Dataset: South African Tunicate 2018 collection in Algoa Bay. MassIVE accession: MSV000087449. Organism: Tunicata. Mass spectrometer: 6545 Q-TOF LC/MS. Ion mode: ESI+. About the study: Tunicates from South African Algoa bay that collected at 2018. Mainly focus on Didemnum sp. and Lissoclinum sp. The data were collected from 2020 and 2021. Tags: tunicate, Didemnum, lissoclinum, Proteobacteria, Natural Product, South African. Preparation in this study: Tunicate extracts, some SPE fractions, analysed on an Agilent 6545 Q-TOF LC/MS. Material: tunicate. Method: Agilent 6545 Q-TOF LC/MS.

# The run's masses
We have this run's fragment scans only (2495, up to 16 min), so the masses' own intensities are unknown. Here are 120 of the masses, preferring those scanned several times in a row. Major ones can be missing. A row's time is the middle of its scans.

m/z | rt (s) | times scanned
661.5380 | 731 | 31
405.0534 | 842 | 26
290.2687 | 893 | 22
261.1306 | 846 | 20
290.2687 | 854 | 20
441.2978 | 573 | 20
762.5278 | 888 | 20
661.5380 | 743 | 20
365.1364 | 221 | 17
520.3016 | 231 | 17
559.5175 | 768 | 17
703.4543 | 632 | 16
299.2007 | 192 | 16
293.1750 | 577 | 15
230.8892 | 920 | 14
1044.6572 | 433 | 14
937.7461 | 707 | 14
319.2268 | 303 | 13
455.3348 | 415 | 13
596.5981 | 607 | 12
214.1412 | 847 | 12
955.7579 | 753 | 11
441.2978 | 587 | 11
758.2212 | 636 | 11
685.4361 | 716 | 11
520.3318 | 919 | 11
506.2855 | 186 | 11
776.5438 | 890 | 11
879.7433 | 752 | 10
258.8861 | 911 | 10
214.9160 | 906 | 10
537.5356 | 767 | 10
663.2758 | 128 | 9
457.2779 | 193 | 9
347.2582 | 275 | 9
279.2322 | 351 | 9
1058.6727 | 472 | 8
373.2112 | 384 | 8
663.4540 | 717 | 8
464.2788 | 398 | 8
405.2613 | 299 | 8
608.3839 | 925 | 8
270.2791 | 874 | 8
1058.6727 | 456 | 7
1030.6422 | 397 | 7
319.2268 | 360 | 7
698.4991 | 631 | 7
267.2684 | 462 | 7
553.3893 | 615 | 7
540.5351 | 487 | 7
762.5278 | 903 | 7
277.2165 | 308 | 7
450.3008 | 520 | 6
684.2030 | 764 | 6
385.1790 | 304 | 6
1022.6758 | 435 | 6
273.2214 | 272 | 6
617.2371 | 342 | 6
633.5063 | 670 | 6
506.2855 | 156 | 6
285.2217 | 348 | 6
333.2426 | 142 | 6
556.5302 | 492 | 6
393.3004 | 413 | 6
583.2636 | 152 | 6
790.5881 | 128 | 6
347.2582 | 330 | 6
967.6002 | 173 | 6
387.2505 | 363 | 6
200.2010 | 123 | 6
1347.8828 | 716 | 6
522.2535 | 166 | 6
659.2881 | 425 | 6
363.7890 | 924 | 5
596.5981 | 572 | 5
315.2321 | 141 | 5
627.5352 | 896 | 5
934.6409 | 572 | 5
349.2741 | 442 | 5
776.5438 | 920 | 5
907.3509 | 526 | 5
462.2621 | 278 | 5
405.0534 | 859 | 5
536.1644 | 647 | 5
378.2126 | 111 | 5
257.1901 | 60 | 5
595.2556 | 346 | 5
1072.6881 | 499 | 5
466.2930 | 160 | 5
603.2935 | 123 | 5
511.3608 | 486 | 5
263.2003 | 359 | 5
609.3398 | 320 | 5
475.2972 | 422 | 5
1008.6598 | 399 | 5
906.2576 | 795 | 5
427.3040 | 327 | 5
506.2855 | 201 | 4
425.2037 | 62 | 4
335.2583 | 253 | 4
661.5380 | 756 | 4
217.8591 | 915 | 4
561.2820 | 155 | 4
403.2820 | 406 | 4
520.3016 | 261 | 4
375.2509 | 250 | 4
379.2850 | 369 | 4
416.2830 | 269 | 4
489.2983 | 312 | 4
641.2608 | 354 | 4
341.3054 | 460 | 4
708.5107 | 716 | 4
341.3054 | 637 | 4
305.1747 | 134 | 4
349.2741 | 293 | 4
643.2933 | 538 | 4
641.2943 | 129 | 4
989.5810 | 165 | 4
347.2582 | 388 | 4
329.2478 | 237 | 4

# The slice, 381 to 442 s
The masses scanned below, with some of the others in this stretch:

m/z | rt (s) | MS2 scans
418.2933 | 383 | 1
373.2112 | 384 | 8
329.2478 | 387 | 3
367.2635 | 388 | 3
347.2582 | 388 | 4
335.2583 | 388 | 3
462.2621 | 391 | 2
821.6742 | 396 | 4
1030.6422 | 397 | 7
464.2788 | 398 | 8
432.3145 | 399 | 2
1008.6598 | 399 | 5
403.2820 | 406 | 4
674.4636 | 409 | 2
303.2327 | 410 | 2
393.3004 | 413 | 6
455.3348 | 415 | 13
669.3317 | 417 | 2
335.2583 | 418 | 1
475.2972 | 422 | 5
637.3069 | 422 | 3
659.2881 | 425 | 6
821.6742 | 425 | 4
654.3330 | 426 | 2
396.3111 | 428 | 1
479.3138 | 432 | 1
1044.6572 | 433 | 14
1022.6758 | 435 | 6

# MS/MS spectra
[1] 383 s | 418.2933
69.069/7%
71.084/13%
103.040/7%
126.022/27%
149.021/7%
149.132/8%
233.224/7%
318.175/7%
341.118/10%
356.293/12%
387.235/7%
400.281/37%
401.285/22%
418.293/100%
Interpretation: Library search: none. Formula: undetermined. Mass differences fit H2O to 400.281. Small ions: 149.132 C11H17+, 103.040 C4H7O3+.

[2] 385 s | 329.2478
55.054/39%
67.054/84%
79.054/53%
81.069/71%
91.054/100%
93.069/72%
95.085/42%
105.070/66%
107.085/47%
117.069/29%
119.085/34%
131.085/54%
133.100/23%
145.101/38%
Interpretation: Ion formula C22H33O2+; adduct and structure open. Class: Fatty Acyls.
Peak formulas, by exact mass:
- 55.054 = C4H7+
- 67.054 = C5H7+
- 79.054 = C6H7+
- 81.069 = C6H9+
- 91.054 = C7H7+
- 93.069 = C7H9+
- 95.085 = C7H11+
- 105.070 = C8H9+
- 107.085 = C8H11+
- 119.085 = C9H11+
- 131.085 = C10H11+
- 133.100 = C10H13+
- 145.101 = C11H13+

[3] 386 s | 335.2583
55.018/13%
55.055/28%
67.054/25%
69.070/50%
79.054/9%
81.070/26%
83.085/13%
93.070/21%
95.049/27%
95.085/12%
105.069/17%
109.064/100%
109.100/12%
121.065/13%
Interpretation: Ion formula C21H35O3+; adduct and structure open.
Peak formulas, by exact mass:
- 55.018 = C3H3O+
- 55.055 = C4H7+
- 67.054 = C5H7+
- 69.070 = C5H9+
- 79.054 = C6H7+
- 81.070 = C6H9+
- 83.085 = C6H11+
- 93.070 = C7H9+
- 95.049 = C6H7O+
- 95.085 = C7H11+
- 105.069 = C8H9+
- 109.064 = C7H9O+
- 109.100 = C8H13+
- 121.065 = C8H9O+

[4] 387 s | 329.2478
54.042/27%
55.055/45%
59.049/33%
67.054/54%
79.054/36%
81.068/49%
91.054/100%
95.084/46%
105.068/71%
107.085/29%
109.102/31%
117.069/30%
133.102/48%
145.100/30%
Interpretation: Ion formula C22H33O2+; adduct and structure open.
Peak formulas, by exact mass:
- 55.055 = C4H7+
- 59.049 = C3H7O+
- 67.054 = C5H7+
- 79.054 = C6H7+
- 91.054 = C7H7+
- 95.084 = C7H11+
- 107.085 = C8H11+
- 109.102 = C8H13+
- 117.069 = C9H9+
- 133.102 = C10H13+
- 145.100 = C11H13+

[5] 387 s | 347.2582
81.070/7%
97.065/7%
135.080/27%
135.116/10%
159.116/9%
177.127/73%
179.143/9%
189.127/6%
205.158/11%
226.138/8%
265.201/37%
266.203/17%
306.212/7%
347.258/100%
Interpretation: Ion formula C22H35O3+; adduct and structure open.
Peak formulas, by exact mass:
- 81.070 = C6H9+
- 97.065 = C6H9O+
- 135.080 = C9H11O+
- 135.116 = C10H15+
- 159.116 = C12H15+
- 177.127 = C12H17O+
- 179.143 = C12H19O+
- 189.127 = C13H17O+
- 205.158 = C14H21O+
- 347.258 = C22H35O3+ (precursor)

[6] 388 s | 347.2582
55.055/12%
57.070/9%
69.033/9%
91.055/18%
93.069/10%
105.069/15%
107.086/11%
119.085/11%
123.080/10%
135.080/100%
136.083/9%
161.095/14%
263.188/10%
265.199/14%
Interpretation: Ion formula C22H35O3+; adduct and structure open.
Peak formulas, by exact mass:
- 55.055 = C4H7+
- 57.070 = C4H9+
- 69.033 = C4H5O+
- 91.055 = C7H7+
- 93.069 = C7H9+
- 105.069 = C8H9+
- 107.086 = C8H11+
- 119.085 = C9H11+
- 123.080 = C8H11O+
- 135.080 = C9H11O+
- 161.095 = C11H13O+

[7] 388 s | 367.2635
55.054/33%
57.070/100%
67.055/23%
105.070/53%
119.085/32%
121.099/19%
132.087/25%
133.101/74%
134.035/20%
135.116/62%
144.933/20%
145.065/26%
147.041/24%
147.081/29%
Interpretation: Ion formula C25H35O2+; adduct and structure open.
Peak formulas, by exact mass:
- 55.054 = C4H7+
- 57.070 = C4H9+
- 105.070 = C8H9+
- 119.085 = C9H11+
- 133.101 = C10H13+
- 135.116 = C10H15+
- 145.065 = C10H9O+
- 147.081 = C10H11O+

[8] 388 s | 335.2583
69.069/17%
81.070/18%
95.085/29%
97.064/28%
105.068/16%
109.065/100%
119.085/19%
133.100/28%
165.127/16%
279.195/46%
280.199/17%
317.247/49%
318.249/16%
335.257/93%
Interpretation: Ion formula C21H35O3+; adduct and structure open.
Peak formulas, by exact mass:
- 69.069 = C5H9+
- 81.070 = C6H9+
- 95.085 = C7H11+
- 97.064 = C6H9O+
- 109.065 = C7H9O+
- 119.085 = C9H11+
- 165.127 = C11H17O+
- 279.195 = C17H27O3+ (loss of C4H8)
- 317.247 = C21H33O2+ (loss of H2O)
- 335.257 = C21H35O3+ (precursor)

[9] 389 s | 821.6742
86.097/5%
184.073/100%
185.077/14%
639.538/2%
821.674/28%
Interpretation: Ion formula C45H94N2O8P+; adduct and structure open. Class: Glycerophospholipids.
Peak formulas, by exact mass:
- 86.097 = C5H12N+
- 184.073 = C5H15NO4P+
- 821.674 = C45H94N2O8P+ (precursor)

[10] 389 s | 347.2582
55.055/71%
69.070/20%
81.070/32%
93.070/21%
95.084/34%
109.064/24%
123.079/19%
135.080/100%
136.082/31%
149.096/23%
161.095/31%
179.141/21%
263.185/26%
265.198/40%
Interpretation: Ion formula C22H35O3+; adduct and structure open.
Peak formulas, by exact mass:
- 55.055 = C4H7+
- 69.070 = C5H9+
- 81.070 = C6H9+
- 93.070 = C7H9+
- 135.080 = C9H11O+
- 149.096 = C10H13O+
- 161.095 = C11H13O+

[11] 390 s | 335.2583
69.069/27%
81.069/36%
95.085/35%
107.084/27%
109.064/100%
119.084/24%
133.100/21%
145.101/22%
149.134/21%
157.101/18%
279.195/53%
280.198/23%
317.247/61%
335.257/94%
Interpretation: Ion formula C21H35O3+; adduct and structure open.
Peak formulas, by exact mass:
- 69.069 = C5H9+
- 81.069 = C6H9+
- 95.085 = C7H11+
- 109.064 = C7H9O+
- 133.100 = C10H13+
- 145.101 = C11H13+
- 157.101 = C12H13+
- 279.195 = C17H27O3+ (loss of C4H8)
- 317.247 = C21H33O2+ (loss of H2O)
- 335.257 = C21H35O3+ (precursor)

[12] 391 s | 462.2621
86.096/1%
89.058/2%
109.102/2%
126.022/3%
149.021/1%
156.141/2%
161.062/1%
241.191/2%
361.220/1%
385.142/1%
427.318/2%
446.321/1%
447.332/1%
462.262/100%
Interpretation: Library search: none. Formula: undetermined. Small ions: 109.102 C8H13+, 86.096 C5H12N+.

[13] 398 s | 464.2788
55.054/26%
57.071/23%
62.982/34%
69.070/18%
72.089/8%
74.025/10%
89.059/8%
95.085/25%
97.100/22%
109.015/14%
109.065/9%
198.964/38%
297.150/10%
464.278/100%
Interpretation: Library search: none. Formula: undetermined. Small ions: 95.085 C7H11+, 69.070 C5H9+, 57.071 C4H9+, 55.054 C4H7+.

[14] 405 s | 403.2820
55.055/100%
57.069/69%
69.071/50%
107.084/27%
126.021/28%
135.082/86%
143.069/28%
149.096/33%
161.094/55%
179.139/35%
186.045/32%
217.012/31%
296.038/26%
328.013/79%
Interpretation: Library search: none. Formula: undetermined. Small ions: 57.069 C4H9+, 55.055 C4H7+.

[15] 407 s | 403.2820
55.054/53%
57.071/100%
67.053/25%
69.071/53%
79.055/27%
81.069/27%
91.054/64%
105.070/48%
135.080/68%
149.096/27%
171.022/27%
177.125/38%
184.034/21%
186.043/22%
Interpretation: Best ion formula, uncertain: C23H40NaO4+.
Peak formulas, by exact mass:
- 55.054 = C4H7+
- 57.071 = C4H9+
- 67.053 = C5H7+
- 69.071 = C5H9+
- 79.055 = C6H7+
- 91.054 = C7H7+
- 105.070 = C8H9+
- 135.080 = C9H11O+
- 149.096 = C10H13O+
- 177.125 = C10H18NaO+

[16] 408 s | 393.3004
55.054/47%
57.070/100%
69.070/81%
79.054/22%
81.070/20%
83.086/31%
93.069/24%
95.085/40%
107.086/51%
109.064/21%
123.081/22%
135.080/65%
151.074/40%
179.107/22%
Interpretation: Ion formula C24H41O4+; adduct and structure open.
Peak formulas, by exact mass:
- 55.054 = C4H7+
- 57.070 = C4H9+
- 69.070 = C5H9+
- 79.054 = C6H7+
- 81.070 = C6H9+
- 83.086 = C6H11+
- 93.069 = C7H9+
- 95.085 = C7H11+
- 107.086 = C8H11+
- 109.064 = C7H9O+
- 123.081 = C8H11O+
- 135.080 = C9H11O+
- 151.074 = C9H11O2+
- 179.107 = C11H15O2+

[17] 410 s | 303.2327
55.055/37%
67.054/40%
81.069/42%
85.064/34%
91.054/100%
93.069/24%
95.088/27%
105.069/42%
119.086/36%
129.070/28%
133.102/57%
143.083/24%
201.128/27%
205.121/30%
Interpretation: Ion formula C20H31O2+; adduct and structure open.
Peak formulas, by exact mass:
- 55.055 = C4H7+
- 67.054 = C5H7+
- 81.069 = C6H9+
- 85.064 = C5H9O+
- 91.054 = C7H7+
- 119.086 = C9H11+
- 129.070 = C10H9+
- 201.128 = C14H17O+
- 205.121 = C13H17O2+ (loss of C7H14)

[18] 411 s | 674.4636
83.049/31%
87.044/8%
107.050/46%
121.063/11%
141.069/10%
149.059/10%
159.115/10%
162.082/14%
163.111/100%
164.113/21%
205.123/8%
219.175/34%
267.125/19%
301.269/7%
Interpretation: [M+NH4]+ of C39H60O8; best candidate, uncertain: CC(C)(C)c1cc(CCC(=O)OCC(CO)(CO)COC(=O)CCc2cc(C(C)(C)C)c(O)c(C(C)(C)C)c2)cc(C(C)(C)C)c1O. Class: Benzene and substituted derivatives.
Candidates for C39H60O8 [M+NH4]+, with the chance of each:
- 57% CC(C)(C)c1cc(CCC(=O)OCC(CO)(CO)COC(=O)CCc2cc(C(C)(C)C)c(O)c(C(C)(C)C)c2)cc(C(C)(C)C)c1O
- 3% CC(C)(C)c1cc(CCC(=O)OCC(C)(COC(=O)CCc2cc(C(C)(C)C)c(O)c(C(C)(C)C)c2)C(O)O)cc(C(C)(C)C)c1O
- 40% not listed
Peak formulas, by exact mass:
- 83.049 = C5H7O+
- 87.044 = C4H7O2+
- 107.050 = C7H7O+
- 149.059 = C9H9O2+
- 163.111 = C11H15O+
- 205.123 = C13H17O2+
- 219.175 = C15H23O+
- 267.125 = C17H17NO2+•

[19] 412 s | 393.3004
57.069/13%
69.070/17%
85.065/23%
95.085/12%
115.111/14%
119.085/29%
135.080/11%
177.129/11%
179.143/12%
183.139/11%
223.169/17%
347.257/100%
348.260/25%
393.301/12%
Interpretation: Best ion formula, uncertain: C24H41O4+.
Peak formulas, by exact mass:
- 57.069 = C4H9+
- 69.070 = C5H9+
- 85.065 = C5H9O+
- 95.085 = C7H11+
- 115.111 = C7H15O+
- 119.085 = C9H11+
- 135.080 = C9H11O+
- 179.143 = C12H19O+
- 183.139 = C11H19O2+
- 223.169 = C14H23O2+
- 347.257 = C22H35O3+ (loss of C2H6O)
- 393.301 = C24H41O4+ (precursor)

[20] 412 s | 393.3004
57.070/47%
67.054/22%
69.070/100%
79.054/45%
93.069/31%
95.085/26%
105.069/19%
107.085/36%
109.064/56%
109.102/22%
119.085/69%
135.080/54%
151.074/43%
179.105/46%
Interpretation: Ion formula C24H41O4+; adduct and structure open.
Peak formulas, by exact mass:
- 57.070 = C4H9+
- 67.054 = C5H7+
- 69.070 = C5H9+
- 79.054 = C6H7+
- 95.085 = C7H11+
- 105.069 = C8H9+
- 107.085 = C8H11+
- 109.064 = C7H9O+
- 109.102 = C8H13+
- 119.085 = C9H11+
- 135.080 = C9H11O+
- 151.074 = C9H11O2+

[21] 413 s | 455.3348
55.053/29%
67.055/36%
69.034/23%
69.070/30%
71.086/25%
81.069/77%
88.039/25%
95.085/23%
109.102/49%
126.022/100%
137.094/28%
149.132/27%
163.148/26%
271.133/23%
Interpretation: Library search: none. Formula: undetermined. Small ions: 163.148 C12H19+, 149.132 C11H17+, 109.102 C8H13+, 95.085 C7H11+, 88.039 C3H6NO2+, 71.086 C5H11+, 69.070 C5H9+, 69.034 C4H5O+, 67.055 C5H7+.

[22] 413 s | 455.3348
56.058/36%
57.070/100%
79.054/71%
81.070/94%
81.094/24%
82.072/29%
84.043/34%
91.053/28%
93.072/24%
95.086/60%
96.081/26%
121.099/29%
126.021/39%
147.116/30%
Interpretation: Best ion formula, uncertain: C24H48NaO6+. A better scan would help confirm this.
Candidates for C24H48O6 [M+Na]+, with the chance of each:
- 13% 3-(2,3-Dihydroxypropoxy)-2-hydroxypropyl stearate, CCCCCCCCCCCCCCCCCC(=O)OCC(O)COCC(O)CO
- 5% 2-(hydroxymethyl)-6-(16-methylheptadecoxy)oxane-3,4,5-triol, CC(C)CCCCCCCCCCCCCCCOC1OC(CO)C(O)C(O)C1O
- 82% not listed
Peak formulas, by exact mass:
- 57.070 = C4H9+
- 79.054 = C6H7+
- 81.070 = C6H9+
- 95.086 = C7H11+
- 147.116 = C11H15+

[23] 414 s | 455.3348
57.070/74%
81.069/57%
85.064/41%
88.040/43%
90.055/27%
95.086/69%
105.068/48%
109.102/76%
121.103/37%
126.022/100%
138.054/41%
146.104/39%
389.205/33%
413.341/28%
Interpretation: Best ion formula, uncertain: C24H48NaO6+. A better scan would help confirm this.

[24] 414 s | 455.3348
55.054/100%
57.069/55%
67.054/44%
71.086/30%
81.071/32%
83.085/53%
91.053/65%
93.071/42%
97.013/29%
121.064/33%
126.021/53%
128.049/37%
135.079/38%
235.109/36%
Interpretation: Best ion formula, uncertain: C24H48NaO6+. A better scan would help confirm this.
Candidates for C24H48O6 [M+Na]+, with the chance of each:
- 11% 3-(2,3-Dihydroxypropoxy)-2-hydroxypropyl stearate, CCCCCCCCCCCCCCCCCC(=O)OCC(O)COCC(O)CO
- 4% 2-(hydroxymethyl)-6-(16-methylheptadecoxy)oxane-3,4,5-triol, CC(C)CCCCCCCCCCCCCCCOC1OC(CO)C(O)C(O)C1O
- 85% not listed
Peak formulas, by exact mass:
- 55.054 = C4H7+
- 57.069 = C4H9+
- 67.054 = C5H7+
- 71.086 = C5H11+
- 81.071 = C6H9+
- 83.085 = C6H11+
- 91.053 = C7H7+
- 93.071 = C7H9+
- 135.079 = C7H12NaO+

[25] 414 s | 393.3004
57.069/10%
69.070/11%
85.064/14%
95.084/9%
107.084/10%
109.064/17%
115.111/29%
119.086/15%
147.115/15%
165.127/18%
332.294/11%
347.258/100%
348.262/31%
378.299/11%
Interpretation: Best ion formula, uncertain: C24H41O4+.
Peak formulas, by exact mass:
- 57.069 = C4H9+
- 69.070 = C5H9+
- 85.064 = C5H9O+
- 115.111 = C7H15O+
- 119.086 = C9H11+
- 165.127 = C11H17O+
- 347.258 = C22H35O3+ (loss of C2H6O)

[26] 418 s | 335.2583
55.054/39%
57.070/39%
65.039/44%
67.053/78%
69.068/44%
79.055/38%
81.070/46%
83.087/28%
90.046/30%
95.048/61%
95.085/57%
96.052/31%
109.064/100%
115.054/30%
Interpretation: C21H35O3+; most likely C21H34O3 as [M+H]+. No structure assigned.
Candidates for C21H34O3 [M+H]+, with the chance of each:
- 38% 3-[(Z)-hexadec-7-enyl]-4-methylfuran-2,5-dione, CCCCCCCCC=CCCCCCCC1=C(C)C(=O)OC1=O
- 5% Dictyopyrone B, CC=CCCCCCCCCCCC(=O)C1=C(C)CC(C)OC1=O
- 57% not listed
Peak formulas, by exact mass:
- 55.054 = C4H7+
- 57.070 = C4H9+
- 65.039 = C5H5+
- 67.053 = C5H7+
- 79.055 = C6H7+
- 81.070 = C6H9+
- 90.046 = C7H6+•
- 95.048 = C6H7O+
- 95.085 = C7H11+
- 109.064 = C7H9O+
- 115.054 = C9H7+

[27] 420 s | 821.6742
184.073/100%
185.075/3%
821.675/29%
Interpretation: Ion formula C45H94N2O8P+; adduct and structure open. Class: Glycerophospholipids.
Peak formulas, by exact mass:
- 184.073 = C5H15NO4P+
- 821.675 = C45H94N2O8P+ (precursor)

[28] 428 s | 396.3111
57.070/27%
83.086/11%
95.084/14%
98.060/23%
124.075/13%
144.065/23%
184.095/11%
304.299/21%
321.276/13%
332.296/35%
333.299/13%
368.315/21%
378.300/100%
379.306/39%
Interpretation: Ion formula C23H42NO4+; adduct and structure open.
Peak formulas, by exact mass:
- 57.070 = C4H9+
- 83.086 = C6H11+
- 98.060 = C5H8NO+
- 124.075 = C7H10NO+
- 144.065 = C6H10NO3+
- 304.299 = C21H38N+ (loss of C2H4O4)
- 332.296 = C22H38NO+ (loss of CH2O2 + H2O)
- 368.315 = C22H42NO3+ (loss of CO)
- 378.300 = C23H40NO3+ (loss of H2O)
- 379.306 = C23H41NO3+•

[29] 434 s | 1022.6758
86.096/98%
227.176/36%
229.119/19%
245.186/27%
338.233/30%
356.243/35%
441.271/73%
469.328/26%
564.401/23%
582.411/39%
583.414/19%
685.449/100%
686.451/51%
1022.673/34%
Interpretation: Level 3: C52H91N7O13 | [M+H]+ | Surfactin B or isomer | CC(C)CCCCCCCCC1CC(=O)NC(CCC(=O)O)C(=O)NC(CC(C)C)C(=O)NC(CC(C)C)C(=O)NC(C(C)C)C(=O)NC(CC(=O)O)C(=O)NC(CC(C)C)C(=O)NC(CC(C)C)C(=O)O1 Chain isomers are possible.
Peak formulas, by exact mass:
- 86.096 = C5H12N+
- 227.176 = C12H23N2O2+
- 245.186 = C12H25N2O3+
- 1022.673 = C52H92N7O13+ (precursor)

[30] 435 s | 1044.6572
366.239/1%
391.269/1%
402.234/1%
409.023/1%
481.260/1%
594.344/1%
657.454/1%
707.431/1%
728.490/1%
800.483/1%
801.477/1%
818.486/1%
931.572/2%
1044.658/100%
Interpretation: Comes out with scan 29, and the two masses fit one molecule, C52H91N7O13, as [M+H]+ there and [M+Na]+ here. So this ion is probably C52H91N7NaO13+.
Candidates for C52H91N7O13 [M+Na]+, with the chance of each:
- 6% CCC(C)CCCCCCCC1CC(=O)NC(CCC(=O)O)C(=O)NC(CC(C)C)C(=O)NC(CC(C)C)C(=O)NC(C(C)C)C(=O)NC(CC(=O)O)C(=O)NC(CC(C)C)C(=O)NC(CC(C)C)C(=O)O1
- 6% CCC(C)C1NC(=O)C(CC(C)C)NC(=O)C(CC(=O)O)NC(=O)C(C(C)C)NC(=O)C(CC(C)C)NC(=O)C(CC(C)C)NC(=O)C(CCC(=O)O)NC(=O)CC(CCCCCCCCC(C)C)OC1=O
- 4% Surfactin B, CC(C)CCCCCCCCC1CC(=O)NC(CCC(=O)O)C(=O)NC(CC(C)C)C(=O)NC(CC(C)C)C(=O)NC(C(C)C)C(=O)NC(CC(=O)O)C(=O)NC(CC(C)C)C(=O)NC(CC(C)C)C(=O)O1
- 84% not listed

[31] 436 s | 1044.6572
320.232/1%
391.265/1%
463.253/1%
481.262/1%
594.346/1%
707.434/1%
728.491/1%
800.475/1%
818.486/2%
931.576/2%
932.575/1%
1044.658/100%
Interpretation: Comes out with scan 29, and the two masses fit one molecule, C52H91N7O13, as [M+H]+ there and [M+Na]+ here. So this ion is probably C52H91N7NaO13+.
Candidates for C52H91N7O13 [M+Na]+, with the chance of each:
- 6% CCC(C)CCCCCCCC1CC(=O)NC(CCC(=O)O)C(=O)NC(CC(C)C)C(=O)NC(CC(C)C)C(=O)NC(C(C)C)C(=O)NC(CC(=O)O)C(=O)NC(CC(C)C)C(=O)NC(CC(C)C)C(=O)O1
- 6% CCC(C)C1NC(=O)C(CC(C)C)NC(=O)C(CC(=O)O)NC(=O)C(C(C)C)NC(=O)C(CC(C)C)NC(=O)C(CC(C)C)NC(=O)C(CCC(=O)O)NC(=O)CC(CCCCCCCCC(C)C)OC1=O
- 4% Surfactin B, CC(C)CCCCCCCCC1CC(=O)NC(CCC(=O)O)C(=O)NC(CC(C)C)C(=O)NC(CC(C)C)C(=O)NC(C(C)C)C(=O)NC(CC(=O)O)C(=O)NC(CC(C)C)C(=O)NC(CC(C)C)C(=O)O1
- 84% not listed

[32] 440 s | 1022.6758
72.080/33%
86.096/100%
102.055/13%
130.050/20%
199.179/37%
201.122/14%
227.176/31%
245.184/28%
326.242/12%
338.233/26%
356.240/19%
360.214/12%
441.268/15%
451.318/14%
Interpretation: [M+H]+ of C52H91N7O13. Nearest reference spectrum Surfactin B, CC(C)CCCCCCCCC1CC(=O)NC(CCC(=O)O)C(=O)NC(CC(C)C)C(=O)NC(CC(C)C)C(=O)NC(C(C)C)C(=O)NC(CC(=O)O)C(=O)NC(CC(C)C)C(=O)NC(CC(C)C)C(=O)O1; the fit is partial, so an isomer is as likely. Branching and double-bond position are not determined by this spectrum. Compound class: Organic acids and derivatives / Peptidomimetics.
Peak formulas, by exact mass:
- 72.080 = C4H10N+
- 86.096 = C5H12N+
- 102.055 = C4H8NO2+
- 130.050 = C5H8NO3+
- 227.176 = C12H23N2O2+
- 326.242 = C15H30N6O2+•

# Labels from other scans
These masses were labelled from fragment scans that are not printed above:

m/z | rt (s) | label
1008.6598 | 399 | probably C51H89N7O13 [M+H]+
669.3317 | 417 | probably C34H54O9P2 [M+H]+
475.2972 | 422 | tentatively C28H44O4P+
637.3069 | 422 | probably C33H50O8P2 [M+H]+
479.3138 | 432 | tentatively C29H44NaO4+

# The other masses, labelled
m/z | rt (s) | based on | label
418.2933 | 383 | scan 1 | unassigned
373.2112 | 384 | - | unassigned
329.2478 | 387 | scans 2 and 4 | C22H33O2+
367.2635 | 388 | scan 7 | C25H35O2+
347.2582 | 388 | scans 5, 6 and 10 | C22H35O3+
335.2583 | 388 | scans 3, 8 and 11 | C21H35O3+
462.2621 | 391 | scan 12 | unassigned
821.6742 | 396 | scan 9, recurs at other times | C45H94N2O8P+ (perhaps background, or a peak's tail)
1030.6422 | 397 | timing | probably [M+Na]+ of the molecule that gives 1008.6598 (C51H89N7O13)
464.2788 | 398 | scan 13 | unassigned
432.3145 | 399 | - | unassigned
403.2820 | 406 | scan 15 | tentatively C23H40NaO4+
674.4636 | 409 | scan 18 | tentatively CC(C)(C)c1cc(CCC(=O)OCC(CO)(CO)COC(=O)CCc2cc(C(C)(C)C)c(O)c(C(C)(C)C)c2)cc(C(C)(C)C)c1O, C39H60O8 [M+NH4]+, usually a lab contaminant
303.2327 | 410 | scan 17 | C20H31O2+
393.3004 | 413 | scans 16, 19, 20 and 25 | C24H41O4+
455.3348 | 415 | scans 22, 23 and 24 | tentatively C24H48NaO6+
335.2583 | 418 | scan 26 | probably C21H34O3 [M+H]+
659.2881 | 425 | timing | probably [M+Na]+ of the molecule that gives 637.3069 (C33H50O8P2)
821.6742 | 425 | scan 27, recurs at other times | C45H94N2O8P+ (perhaps background, or a peak's tail)
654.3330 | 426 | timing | probably [M+NH4]+ of the molecule that gives 637.3069 (C33H50O8P2)
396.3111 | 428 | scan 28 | C23H42NO4+
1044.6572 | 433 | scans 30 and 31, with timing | probably [M+Na]+ of the molecule that gives 1022.6758 (tentatively Surfactin B or an isomer)
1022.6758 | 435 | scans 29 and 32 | tentatively Surfactin B or an isomer, C52H91N7O13 [M+H]+

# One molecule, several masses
- At 399 s, 2 masses probably come from one molecule, C51H89N7O13: 1008.6598 [M+H]+ and 1030.6422 [M+Na]+.
- At 422 s, 3 masses probably come from one molecule, C33H50O8P2: 637.3069 [M+H]+, 659.2881 [M+Na]+ and 654.3330 [M+NH4]+.
- At 435 s, 2 masses probably come from one molecule, tentatively Surfactin B or an isomer (C52H91N7O13): 1022.6758 [M+H]+ and 1044.6572 [M+Na]+.